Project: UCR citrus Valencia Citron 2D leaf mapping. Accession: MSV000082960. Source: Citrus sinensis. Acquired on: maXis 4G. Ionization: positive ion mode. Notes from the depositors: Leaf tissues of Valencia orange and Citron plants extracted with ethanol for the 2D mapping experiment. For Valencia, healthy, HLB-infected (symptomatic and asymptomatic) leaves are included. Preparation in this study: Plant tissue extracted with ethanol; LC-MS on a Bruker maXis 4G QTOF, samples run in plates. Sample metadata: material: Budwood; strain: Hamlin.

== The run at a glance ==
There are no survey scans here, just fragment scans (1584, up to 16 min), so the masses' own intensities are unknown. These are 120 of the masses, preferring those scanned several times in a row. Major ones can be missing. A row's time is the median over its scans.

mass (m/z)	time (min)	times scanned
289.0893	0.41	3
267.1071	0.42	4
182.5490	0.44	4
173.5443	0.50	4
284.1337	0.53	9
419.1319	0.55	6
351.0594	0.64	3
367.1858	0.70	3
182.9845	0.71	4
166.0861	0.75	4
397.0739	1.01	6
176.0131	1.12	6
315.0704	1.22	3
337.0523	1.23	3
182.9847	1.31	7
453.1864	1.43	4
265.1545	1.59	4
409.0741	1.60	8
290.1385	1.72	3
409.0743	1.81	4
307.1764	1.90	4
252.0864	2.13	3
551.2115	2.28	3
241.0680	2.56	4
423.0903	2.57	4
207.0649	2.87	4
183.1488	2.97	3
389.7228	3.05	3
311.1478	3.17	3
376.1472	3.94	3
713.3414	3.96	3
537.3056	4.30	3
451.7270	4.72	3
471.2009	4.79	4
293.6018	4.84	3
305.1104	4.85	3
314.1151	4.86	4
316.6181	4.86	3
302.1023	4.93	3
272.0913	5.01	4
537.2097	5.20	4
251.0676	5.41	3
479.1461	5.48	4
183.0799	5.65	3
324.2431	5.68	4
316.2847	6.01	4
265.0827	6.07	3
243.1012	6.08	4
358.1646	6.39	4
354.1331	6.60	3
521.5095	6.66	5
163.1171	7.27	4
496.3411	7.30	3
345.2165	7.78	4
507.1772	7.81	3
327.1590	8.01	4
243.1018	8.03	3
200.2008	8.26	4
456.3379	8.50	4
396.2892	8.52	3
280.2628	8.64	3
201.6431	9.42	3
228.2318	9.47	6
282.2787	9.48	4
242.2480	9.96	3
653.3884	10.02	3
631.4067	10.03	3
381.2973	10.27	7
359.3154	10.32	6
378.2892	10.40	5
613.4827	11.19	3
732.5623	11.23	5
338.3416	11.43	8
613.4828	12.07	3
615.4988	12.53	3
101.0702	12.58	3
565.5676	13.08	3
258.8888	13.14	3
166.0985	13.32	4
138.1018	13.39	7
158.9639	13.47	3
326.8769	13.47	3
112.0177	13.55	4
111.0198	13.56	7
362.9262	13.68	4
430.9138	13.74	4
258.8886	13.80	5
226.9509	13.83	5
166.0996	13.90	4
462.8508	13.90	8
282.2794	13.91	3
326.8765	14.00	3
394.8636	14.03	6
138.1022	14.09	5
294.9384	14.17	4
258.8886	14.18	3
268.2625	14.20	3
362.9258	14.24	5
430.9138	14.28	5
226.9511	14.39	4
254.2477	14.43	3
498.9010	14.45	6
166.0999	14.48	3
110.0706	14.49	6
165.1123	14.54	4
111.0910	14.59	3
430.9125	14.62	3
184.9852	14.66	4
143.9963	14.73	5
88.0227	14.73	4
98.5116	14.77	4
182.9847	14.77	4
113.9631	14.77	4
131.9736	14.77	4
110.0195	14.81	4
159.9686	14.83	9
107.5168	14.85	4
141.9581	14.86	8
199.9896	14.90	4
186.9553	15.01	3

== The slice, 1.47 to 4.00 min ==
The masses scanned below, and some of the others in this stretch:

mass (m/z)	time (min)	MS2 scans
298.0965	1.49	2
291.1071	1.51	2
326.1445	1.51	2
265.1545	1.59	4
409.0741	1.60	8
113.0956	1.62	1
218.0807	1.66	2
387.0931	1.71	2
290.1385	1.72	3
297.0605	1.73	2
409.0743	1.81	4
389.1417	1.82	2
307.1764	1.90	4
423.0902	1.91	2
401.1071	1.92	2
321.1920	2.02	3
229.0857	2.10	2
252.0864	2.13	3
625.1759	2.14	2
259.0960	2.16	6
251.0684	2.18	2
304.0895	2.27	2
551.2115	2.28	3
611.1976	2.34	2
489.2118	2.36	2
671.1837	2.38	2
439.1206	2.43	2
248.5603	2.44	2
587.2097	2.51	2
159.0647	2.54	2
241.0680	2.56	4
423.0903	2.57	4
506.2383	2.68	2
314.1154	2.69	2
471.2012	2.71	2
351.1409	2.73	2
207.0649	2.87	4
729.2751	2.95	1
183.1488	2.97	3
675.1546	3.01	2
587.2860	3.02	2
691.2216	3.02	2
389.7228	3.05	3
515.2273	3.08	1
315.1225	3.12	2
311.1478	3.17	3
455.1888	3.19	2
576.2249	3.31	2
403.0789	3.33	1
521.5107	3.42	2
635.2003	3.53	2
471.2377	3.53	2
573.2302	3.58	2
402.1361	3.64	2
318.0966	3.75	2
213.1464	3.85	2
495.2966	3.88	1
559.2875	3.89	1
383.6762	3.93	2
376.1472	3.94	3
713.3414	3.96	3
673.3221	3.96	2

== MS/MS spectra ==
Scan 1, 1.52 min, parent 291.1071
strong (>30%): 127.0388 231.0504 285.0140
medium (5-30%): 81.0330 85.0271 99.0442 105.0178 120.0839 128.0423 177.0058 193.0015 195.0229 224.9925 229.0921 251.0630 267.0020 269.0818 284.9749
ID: The ion is C12H19O8+. (p = 0.98). Likely class: Organooxygen compounds. A better scan would help confirm this.
Fragment ions: m/z 231.0504 C9H11O7+ (loss of C3H8O); m/z 127.0388 C6H7O3+; m/z 105.0178 C3H5O4+; m/z 99.0442 C5H7O2+; m/z 85.0271 C4H5O2+; m/z 81.0330 C5H5O+
Ranked candidates for C12H20O9 [M+H-H2O]+: 0.16 CC(C)OC1OC(COC(=O)CC(=O)O)C(O)C(O)C1O (in silico); 0.84 not listed

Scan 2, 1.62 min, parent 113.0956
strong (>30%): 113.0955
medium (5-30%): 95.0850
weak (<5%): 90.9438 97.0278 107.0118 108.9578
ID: Likely formula C7H12O ([M+H]+, ion C7H13O+). (p = 0.84).
Fragment ions: m/z 113.0955 precursor; m/z 95.0850 C7H11+ (loss of H2O)
Ranked candidates for C7H12O [M+H]+: 0.23 2-methylcyclohexanone, CC1CCCCC1=O; 0.04 5-Methyl-5-hexen-2-one, C=C(C)CCC(C)=O; 0.73 not listed

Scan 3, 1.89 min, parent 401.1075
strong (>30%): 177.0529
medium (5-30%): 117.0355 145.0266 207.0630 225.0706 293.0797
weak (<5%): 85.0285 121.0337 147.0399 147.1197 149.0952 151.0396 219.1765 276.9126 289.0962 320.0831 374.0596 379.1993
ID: Ion formula probably C17H21O11+. (p = 0.58).
Fragment ions: m/z 207.0630 C11H11O4+; m/z 177.0529 C10H9O3+; m/z 151.0396 C8H7O3+; m/z 145.0266 C9H5O2+; m/z 85.0285 C4H5O2+
Ranked candidates for C17H20O11 [M+H]+: 0.15 COc1cc(C=CC(=O)OC(C(=O)O)C(O)C(OC)C(O)C(=O)O)ccc1O; 0.85 not listed

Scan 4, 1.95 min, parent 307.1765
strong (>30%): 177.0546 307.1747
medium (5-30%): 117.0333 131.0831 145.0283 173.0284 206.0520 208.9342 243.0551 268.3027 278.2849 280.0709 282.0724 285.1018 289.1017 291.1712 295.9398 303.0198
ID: The ion is C15H23N4O3+. A better scan would help confirm this.

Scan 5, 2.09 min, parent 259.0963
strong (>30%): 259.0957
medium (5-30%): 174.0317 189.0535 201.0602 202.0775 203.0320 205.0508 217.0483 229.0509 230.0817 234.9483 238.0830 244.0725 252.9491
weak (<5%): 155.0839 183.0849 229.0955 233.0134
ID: The ion is C15H15O4+.

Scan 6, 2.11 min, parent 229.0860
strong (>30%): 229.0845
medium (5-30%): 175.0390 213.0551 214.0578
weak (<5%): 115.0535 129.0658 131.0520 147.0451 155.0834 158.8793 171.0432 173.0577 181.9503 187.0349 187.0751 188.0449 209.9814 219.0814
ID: The ion is C14H13O3+. A better scan would help confirm this.

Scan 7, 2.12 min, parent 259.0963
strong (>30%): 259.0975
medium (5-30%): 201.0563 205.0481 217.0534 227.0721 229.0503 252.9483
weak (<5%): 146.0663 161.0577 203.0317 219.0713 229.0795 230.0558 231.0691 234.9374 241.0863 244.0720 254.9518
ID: The ion is C15H15O4+.

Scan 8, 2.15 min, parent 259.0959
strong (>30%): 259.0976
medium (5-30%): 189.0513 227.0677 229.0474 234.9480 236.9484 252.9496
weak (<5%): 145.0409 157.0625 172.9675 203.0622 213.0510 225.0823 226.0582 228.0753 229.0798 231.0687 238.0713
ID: Ion formula probably C15H15O4+.

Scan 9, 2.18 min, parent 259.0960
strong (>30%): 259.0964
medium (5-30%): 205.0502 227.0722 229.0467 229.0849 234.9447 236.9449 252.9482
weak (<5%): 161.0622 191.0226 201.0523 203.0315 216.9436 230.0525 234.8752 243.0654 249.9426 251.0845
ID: The ion is C15H15O4+.

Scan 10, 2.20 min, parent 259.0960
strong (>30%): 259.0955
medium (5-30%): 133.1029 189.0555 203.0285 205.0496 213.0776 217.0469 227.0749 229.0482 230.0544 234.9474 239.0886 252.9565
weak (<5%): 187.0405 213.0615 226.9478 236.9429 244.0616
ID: Ion formula probably C15H15O4+.

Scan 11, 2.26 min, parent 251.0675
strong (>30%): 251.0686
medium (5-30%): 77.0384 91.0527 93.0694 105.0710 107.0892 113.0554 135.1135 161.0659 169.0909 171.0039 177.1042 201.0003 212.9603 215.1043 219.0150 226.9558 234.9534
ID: Ion formula probably C14H12NaO3+. This ion alone may not settle the call. Much of the strong signal is not assigned to this ion.

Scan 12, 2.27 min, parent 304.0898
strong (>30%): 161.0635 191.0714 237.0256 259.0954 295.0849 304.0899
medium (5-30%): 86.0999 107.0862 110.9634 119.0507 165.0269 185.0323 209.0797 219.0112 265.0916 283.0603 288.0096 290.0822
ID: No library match. No formula scored well.

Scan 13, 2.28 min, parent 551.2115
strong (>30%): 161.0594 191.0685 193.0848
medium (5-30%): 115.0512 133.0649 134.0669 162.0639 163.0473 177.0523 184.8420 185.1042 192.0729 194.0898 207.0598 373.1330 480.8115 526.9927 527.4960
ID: The ion is C27H35O12+. A better scan would help confirm this. (p = 0.94).
Fragment ions: m/z 373.1330 C13H25O12+; m/z 193.0848 C11H13O3+; m/z 191.0685 C11H11O3+; m/z 161.0594 C10H9O2+; m/z 133.0649 C9H9O+
Ranked candidates: 0.04 Guaiacylglycerol beta-sinapyl ether 7-O-glucoside, COc1cc(C(OC2OC(CO)C(O)C(O)C2O)C(CO)Oc2c(OC)cc(C=CCO)cc2OC)ccc1O as [M+H-H2O]+; 0.03 Citrusin B, COc1cc(C(O)C(CO)Oc2c(OC)cc(C=CCO)cc2OC)ccc1OC1OC(CO)C(O)C(O)C1O as [M+H-H2O]+; 0.03 COc1cc(C2Oc3cc(C=CCOC4OC(C)C(O)C(O)C4O)cc(OC)c3OC2CO)cc(OC)c1O as [M+H]+ (in silico); 0.90 not listed

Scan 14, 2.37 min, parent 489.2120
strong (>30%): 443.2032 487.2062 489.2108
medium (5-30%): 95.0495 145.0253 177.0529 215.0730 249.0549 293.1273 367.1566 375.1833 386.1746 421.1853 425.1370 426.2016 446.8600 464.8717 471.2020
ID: Ion formula probably C26H33O9+. A better scan would help confirm this.

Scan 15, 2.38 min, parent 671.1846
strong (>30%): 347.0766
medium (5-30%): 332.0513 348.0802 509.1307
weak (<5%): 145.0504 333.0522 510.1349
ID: Likely formula C29H34O18 ([M+H]+, ion C29H35O18+). (p = 0.97). Likely class: Flavonoids.
Fragment ions: m/z 509.1307 C23H25O13+; m/z 347.0766 C17H15O8+
Ranked candidates for C29H34O18 [M+H]+: 0.08 COc1cc(-c2oc3cc(O)c(OC)c(O)c3c(=O)c2OC2OC(COC3OC(CO)C(O)C(O)C3O)C(O)C(O)C2O)ccc1O; 0.03 Limocitrin 3-O-sophoroside, COc1cc(-c2oc3c(OC)c(O)cc(O)c3c(=O)c2OC2OC(CO)C(O)C(O)C2OC2OC(CO)C(O)C(O)C2O)ccc1O; 0.03 COc1cc(-c2oc3c(OC)c(O)cc(O)c3c(=O)c2OC2OC(COC3OC(CO)C(O)C(O)C3O)C(O)C(O)C2O)ccc1O (in silico); 0.86 not listed

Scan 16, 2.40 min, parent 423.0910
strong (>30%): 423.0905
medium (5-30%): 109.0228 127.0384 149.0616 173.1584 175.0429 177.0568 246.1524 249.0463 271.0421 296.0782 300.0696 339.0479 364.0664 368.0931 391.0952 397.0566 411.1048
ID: The ion is C17H20NaO11+. A better scan would help confirm this.

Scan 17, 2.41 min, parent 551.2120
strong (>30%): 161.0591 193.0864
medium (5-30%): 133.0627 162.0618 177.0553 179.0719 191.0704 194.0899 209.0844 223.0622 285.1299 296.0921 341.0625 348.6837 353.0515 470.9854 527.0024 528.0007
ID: Likely formula C27H34O12 ([M+H]+, ion C27H35O12+). (p = 0.72).
Fragment ions: m/z 353.0515 C15H13O10+; m/z 193.0864 C11H13O3+; m/z 191.0704 C11H11O3+; m/z 177.0553 C10H9O3+; m/z 161.0591 C10H9O2+

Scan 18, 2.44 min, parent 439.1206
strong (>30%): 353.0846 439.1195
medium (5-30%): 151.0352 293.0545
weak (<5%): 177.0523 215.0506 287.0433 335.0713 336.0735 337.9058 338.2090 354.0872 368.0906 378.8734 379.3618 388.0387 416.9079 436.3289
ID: Likely formula C18H24O11 ([M+Na]+, ion C18H24NaO11+). (p = 0.90). Likely class: Tannins. A better scan would help confirm this.
Fragment ions: m/z 439.1195 precursor; m/z 335.0713 C14H16NaO8+; m/z 177.0523 C8H10NaO3+; m/z 151.0352 C6H8NaO3+
Ranked candidates for C18H24O11 [M+Na]+: 0.17 COc1cc(C(=O)OCC2OC(OC(C)(C)C(=O)O)C(O)C(O)C2O)ccc1O (in silico); 0.83 not listed

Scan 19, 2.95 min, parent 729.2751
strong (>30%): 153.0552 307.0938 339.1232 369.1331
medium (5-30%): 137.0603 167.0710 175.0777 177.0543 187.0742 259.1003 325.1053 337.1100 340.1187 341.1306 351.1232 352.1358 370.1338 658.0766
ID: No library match. Ranked ion formulas (unconfirmed): C38H41N4O11+, score 0.36.

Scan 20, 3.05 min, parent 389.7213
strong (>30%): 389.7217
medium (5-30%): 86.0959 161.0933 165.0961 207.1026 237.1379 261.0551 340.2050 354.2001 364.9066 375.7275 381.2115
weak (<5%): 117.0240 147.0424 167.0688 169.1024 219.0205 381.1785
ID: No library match. No formula scored well. Fragments with one fitting formula: 86.0959 C5H12N+. Often a marker: 86.0959 (leucine or isoleucine immonium); isomers are possible.

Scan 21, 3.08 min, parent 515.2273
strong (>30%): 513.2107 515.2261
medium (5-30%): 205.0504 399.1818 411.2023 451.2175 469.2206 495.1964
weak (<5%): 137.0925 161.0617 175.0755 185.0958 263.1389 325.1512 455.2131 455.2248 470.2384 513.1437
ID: Ion formula probably C28H35O9+.

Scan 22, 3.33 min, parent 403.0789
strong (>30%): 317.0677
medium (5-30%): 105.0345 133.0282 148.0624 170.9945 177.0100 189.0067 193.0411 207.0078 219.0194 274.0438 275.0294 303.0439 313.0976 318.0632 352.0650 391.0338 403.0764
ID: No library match. Ranked ion formulas (unconfirmed): C15H19N2O9S+, score 0.17.

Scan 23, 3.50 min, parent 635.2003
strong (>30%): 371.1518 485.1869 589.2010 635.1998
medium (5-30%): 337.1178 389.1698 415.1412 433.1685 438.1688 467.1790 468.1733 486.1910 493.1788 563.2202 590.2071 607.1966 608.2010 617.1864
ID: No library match. Ranked ion formulas (unconfirmed): C23H40O18P+, score 0.10. Losses from the precursor: H2O to 617.1864.

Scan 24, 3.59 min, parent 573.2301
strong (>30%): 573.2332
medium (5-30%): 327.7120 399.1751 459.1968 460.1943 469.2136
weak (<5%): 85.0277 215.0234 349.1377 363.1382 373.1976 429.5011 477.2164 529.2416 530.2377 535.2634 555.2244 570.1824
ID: Ion formula probably C28H38NaO11+.

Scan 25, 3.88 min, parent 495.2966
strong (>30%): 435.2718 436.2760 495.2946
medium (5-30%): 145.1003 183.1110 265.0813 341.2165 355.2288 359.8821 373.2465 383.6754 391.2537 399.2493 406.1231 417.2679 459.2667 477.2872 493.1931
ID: Ion formula probably C27H43O8+. This ion alone may not settle the call. (p = 0.65).
Fragment ions: m/z 495.2946 precursor; m/z 477.2872 C27H41O7+ (loss of H2O); m/z 435.2718 C25H39O6+ (loss of C2H4O2); m/z 399.2493 C25H35O4+; m/z 355.2288 C16H35O8+; m/z 341.2165 C15H33O8+; m/z 145.1003 C11H13+

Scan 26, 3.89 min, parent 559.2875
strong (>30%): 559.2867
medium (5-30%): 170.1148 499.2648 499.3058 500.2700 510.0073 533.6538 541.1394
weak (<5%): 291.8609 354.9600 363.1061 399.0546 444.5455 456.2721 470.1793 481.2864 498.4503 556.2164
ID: Ion formula probably C29H44NaO9+.

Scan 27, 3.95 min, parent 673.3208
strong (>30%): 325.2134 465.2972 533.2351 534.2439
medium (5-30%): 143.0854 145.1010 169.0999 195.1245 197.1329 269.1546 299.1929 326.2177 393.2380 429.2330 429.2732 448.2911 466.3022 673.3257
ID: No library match. No formula scored well. Fragments with one fitting formula: 145.1010 C11H13+, 143.0854 C11H11+.

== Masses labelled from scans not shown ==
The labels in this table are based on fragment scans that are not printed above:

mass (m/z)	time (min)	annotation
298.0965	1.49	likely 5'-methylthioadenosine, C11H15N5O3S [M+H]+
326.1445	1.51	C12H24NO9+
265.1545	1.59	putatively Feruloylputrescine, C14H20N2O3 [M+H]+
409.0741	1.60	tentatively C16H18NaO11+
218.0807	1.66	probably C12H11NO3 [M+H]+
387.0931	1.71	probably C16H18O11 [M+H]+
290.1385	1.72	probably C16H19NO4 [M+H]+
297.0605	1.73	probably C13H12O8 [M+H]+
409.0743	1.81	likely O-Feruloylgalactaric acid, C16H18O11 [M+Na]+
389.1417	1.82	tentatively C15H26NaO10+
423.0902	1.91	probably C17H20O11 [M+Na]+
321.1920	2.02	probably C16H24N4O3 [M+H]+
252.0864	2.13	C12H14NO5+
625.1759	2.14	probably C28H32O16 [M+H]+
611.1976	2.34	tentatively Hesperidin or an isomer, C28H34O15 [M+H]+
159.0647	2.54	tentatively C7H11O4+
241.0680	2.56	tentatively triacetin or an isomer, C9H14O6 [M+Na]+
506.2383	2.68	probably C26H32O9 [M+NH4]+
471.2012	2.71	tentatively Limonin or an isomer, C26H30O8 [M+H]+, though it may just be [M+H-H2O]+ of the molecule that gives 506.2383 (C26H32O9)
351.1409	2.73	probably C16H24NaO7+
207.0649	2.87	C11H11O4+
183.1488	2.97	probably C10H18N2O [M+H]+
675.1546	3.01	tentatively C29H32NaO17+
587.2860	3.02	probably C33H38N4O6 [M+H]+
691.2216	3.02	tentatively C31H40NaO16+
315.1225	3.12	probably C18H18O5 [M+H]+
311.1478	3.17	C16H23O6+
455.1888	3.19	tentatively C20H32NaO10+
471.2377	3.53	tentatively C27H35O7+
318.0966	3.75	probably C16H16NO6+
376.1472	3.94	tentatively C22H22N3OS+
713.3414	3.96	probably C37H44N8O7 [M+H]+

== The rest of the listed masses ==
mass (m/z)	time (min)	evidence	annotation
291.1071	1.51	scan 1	probably C12H19O8+
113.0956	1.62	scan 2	probably C7H12O [M+H]+
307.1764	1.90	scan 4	probably C15H23N4O3+
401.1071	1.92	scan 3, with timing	probably [M+H]+ of the molecule that gives 423.0902 (C17H20O11)
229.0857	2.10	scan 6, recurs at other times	probably C14H13O3+ (perhaps background, or a peak's tail)
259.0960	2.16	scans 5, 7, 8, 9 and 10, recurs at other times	probably C15H15O4+ (perhaps background, or a peak's tail)
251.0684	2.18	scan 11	tentatively C14H12NaO3+ (the spectrum may be mixed)
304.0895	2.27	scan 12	unassigned
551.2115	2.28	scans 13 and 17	probably C27H34O12 [M+H]+
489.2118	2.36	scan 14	tentatively C26H33O9+
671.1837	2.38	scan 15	probably C29H34O18 [M+H]+
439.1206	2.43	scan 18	probably C18H24O11 [M+Na]+
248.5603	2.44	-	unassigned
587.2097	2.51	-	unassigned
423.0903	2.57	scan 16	probably C17H20NaO11+
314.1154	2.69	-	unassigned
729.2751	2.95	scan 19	unassigned
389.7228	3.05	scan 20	unassigned
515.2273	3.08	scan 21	tentatively C28H35O9+
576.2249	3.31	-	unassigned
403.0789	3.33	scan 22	unassigned
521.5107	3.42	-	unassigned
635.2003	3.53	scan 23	unassigned
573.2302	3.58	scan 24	tentatively C28H38NaO11+
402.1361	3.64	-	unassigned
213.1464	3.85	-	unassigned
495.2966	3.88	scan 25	tentatively C27H43O8+
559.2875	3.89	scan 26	tentatively C29H44NaO9+
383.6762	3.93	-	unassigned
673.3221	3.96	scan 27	unassigned

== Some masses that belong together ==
- At 1.91 min, 2 masses probably come from one molecule, C17H20O11: 423.0902 [M+Na]+ and 401.1071 [M+H]+.